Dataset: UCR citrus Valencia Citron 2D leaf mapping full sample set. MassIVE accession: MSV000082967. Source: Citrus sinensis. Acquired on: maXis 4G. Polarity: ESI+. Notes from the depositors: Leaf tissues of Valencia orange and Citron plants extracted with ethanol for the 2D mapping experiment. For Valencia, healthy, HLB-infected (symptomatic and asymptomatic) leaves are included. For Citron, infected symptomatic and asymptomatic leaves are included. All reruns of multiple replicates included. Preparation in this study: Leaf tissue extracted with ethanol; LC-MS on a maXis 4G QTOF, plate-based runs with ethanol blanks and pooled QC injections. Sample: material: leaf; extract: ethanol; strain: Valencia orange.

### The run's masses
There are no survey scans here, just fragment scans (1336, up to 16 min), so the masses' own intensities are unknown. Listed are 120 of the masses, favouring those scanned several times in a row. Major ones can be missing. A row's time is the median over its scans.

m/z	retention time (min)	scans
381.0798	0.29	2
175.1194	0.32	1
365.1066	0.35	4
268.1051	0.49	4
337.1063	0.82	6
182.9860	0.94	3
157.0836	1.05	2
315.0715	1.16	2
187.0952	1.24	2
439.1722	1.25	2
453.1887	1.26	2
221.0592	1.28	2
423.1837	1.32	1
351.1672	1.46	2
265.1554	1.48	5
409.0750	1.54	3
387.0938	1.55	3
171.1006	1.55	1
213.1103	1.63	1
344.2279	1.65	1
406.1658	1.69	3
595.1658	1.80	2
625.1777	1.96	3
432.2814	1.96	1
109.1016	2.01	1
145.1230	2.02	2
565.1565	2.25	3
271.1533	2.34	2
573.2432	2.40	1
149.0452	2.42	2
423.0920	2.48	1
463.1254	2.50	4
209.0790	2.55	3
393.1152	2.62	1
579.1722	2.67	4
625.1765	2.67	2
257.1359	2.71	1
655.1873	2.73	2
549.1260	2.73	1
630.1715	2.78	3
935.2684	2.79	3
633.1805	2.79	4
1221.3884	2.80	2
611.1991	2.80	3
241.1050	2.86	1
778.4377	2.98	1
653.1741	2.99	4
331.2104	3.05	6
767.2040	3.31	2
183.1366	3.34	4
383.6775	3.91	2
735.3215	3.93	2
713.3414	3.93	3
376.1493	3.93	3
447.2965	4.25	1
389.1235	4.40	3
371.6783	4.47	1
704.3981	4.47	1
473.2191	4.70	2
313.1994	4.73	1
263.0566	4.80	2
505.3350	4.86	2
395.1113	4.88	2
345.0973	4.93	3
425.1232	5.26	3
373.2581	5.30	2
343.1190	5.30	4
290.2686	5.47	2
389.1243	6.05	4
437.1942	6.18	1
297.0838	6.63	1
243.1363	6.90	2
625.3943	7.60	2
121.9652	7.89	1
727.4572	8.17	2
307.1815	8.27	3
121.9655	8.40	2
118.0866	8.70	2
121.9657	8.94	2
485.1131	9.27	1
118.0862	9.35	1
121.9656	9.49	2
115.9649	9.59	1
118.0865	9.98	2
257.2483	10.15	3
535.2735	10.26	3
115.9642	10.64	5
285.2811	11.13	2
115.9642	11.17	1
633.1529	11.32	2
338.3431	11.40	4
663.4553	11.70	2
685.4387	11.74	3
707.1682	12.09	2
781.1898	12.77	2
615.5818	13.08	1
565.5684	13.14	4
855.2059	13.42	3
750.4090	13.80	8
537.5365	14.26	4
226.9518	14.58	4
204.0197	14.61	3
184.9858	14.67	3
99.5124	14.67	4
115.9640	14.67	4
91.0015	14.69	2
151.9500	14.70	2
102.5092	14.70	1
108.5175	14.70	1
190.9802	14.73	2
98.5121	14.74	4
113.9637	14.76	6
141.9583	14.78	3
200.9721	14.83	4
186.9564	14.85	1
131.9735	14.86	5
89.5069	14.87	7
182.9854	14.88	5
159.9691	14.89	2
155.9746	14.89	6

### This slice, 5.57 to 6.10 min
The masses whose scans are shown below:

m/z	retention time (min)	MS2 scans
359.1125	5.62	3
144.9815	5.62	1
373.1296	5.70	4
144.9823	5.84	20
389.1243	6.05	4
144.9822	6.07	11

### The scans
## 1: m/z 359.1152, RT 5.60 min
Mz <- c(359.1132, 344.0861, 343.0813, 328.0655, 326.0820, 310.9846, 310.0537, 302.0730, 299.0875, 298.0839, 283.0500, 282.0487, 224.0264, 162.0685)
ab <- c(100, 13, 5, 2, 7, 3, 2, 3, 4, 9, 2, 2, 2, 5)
Composition C19H19O7+; not identified further. A better scan would help confirm this.

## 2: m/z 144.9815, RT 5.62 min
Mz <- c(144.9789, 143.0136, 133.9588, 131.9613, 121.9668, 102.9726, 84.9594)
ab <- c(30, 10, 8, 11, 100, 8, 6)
Likely inorganic or metal-containing ion.

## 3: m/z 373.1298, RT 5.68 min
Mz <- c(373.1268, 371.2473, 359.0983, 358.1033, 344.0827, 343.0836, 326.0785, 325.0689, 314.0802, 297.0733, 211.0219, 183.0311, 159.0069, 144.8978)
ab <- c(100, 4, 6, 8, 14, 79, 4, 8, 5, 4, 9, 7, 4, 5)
Composition C20H21O7+; not identified further.

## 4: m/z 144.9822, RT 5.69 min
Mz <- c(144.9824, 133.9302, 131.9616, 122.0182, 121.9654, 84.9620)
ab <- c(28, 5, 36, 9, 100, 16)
Best ion formula, uncertain: C5H2N2NaS+. A better scan would help confirm this. Much of the strong signal is not assigned to this ion.

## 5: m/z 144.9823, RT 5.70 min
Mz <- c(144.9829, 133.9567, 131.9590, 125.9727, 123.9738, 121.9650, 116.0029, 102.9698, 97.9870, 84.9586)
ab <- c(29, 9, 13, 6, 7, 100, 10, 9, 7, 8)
Best ion formula, uncertain: C5H2N2NaS+. A better scan would help confirm this. Much of the strong signal is not assigned to this ion.

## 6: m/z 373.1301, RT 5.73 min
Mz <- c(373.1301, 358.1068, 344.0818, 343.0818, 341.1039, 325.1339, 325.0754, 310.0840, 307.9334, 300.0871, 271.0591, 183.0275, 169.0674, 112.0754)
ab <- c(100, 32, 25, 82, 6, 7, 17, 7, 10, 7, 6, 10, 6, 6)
Tentatively Tangeritin, COc1ccc(-c2cc(=O)c3c(OC)c(OC)c(OC)c(OC)c3o2)cc1 or a related isomer (C20H20O7, [M+H]+). Likely class: Flavonoids.
Peaks:
- 373.1301 precursor
- 343.0818 C18H15O7+ (C2H6 lost)
- 341.1039 C19H17O6+ (CH4O lost)
- 271.0591 C15H11O5+
- 183.0275 C8H7O5+
Chance of each structure for C20H20O7 [M+H]+:
- Tangeritin, COc1ccc(-c2cc(=O)c3c(OC)c(OC)c(OC)c(OC)c3o2)cc1: 11%
- Auranetin, COc1ccc(-c2oc3c(OC)c(OC)c(OC)cc3c(=O)c2OC)cc1: 6%
- 5,6,7,8-tetramethoxy-2-(3-methoxyphenyl)chromen-4-one, COc1cccc(-c2cc(=O)c3c(OC)c(OC)c(OC)c(OC)c3o2)c1: 5%
- not listed: 78%

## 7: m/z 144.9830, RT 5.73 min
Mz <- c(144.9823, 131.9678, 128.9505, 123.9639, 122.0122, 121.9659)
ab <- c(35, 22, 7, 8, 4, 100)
Best ion formula, uncertain: C5H2N2NaS+. A better scan would help confirm this. Much of the strong signal is not assigned to this ion.

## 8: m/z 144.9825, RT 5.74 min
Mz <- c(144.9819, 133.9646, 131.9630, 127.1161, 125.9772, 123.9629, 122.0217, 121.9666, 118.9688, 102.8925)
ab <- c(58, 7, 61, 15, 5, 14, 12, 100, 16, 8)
Likely inorganic or metal-containing ion.

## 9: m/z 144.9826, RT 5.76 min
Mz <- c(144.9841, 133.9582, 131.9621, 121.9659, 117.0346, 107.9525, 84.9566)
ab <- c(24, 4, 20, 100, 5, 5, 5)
Best ion formula, uncertain: C5H2N2NaS+. A better scan would help confirm this. Much of the strong signal is not assigned to this ion.

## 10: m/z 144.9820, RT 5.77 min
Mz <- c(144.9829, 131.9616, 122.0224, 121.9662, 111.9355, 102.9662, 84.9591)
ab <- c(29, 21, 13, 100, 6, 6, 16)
Likely inorganic or metal-containing ion.

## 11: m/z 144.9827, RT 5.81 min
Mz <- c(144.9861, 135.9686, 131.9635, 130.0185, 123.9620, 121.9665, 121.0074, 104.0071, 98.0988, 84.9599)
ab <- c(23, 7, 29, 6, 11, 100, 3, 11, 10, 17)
Likely inorganic or metal-containing ion.

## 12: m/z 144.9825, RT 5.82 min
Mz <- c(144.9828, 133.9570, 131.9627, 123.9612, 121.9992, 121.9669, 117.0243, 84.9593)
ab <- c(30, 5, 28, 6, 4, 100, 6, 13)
Likely inorganic or metal-containing ion.

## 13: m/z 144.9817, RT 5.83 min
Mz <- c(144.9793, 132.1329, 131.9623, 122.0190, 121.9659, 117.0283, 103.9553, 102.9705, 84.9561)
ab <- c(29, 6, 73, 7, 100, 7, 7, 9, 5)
Likely inorganic or metal-containing ion.

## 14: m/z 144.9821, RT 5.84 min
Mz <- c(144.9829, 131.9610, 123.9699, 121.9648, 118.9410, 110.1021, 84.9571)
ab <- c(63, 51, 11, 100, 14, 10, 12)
Likely inorganic or metal-containing ion.

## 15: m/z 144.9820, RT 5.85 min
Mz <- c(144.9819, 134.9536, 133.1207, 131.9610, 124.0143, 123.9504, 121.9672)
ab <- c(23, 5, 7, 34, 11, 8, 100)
Likely inorganic or metal-containing ion.

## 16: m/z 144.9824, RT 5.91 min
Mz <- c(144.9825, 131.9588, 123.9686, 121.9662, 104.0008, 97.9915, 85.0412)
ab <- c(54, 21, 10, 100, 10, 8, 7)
Likely inorganic or metal-containing ion.

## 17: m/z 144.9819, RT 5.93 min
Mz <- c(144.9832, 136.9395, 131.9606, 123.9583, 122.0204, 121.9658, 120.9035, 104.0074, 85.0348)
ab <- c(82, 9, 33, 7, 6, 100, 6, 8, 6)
Likely inorganic or metal-containing ion.

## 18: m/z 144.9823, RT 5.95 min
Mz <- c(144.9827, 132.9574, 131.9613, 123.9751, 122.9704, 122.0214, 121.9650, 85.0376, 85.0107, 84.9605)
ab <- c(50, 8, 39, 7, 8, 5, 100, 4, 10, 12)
Best ion formula, uncertain: C5H2N2NaS+. A better scan would help confirm this. Much of the strong signal is not assigned to this ion.

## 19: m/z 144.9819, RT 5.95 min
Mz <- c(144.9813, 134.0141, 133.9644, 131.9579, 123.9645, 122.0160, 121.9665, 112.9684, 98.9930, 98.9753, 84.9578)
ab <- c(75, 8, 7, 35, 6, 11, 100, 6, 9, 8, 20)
Best ion formula, uncertain: C5H2N2NaS+. A better scan would help confirm this. Much of the strong signal is not assigned to this ion.

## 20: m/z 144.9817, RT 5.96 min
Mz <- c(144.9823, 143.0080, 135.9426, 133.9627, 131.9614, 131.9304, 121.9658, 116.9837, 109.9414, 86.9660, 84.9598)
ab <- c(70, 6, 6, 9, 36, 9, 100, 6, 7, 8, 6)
Likely inorganic or metal-containing ion.

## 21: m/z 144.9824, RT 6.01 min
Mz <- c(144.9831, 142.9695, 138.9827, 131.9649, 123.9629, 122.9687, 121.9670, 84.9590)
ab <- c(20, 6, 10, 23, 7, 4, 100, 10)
Likely inorganic or metal-containing ion.

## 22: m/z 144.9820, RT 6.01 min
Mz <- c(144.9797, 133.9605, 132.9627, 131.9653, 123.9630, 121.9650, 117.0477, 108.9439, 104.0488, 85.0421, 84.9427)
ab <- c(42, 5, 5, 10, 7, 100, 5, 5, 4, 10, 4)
Likely inorganic or metal-containing ion.

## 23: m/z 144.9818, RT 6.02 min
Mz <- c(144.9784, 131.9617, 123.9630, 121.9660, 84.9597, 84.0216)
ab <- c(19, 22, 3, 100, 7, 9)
Likely inorganic or metal-containing ion.

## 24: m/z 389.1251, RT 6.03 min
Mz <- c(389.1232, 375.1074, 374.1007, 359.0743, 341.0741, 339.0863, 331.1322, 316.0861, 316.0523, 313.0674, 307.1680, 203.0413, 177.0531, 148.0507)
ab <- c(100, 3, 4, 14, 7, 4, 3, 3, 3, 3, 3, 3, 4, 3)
Composition C20H21O8+; not identified further. A better scan would help confirm this.

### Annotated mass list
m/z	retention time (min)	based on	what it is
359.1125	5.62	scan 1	probably C19H19O7+
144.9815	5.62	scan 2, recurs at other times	probably an inorganic or metal-containing ion (perhaps background, or a peak's tail)
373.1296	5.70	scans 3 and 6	tentatively Tangeritin or an isomer, C20H20O7 [M+H]+
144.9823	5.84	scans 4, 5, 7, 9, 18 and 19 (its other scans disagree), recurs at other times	tentatively C5H2N2NaS+ (the spectrum may be mixed) (perhaps background, or a peak's tail)
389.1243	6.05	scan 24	probably C20H21O8+
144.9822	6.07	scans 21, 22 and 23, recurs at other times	probably an inorganic or metal-containing ion (perhaps background, or a peak's tail)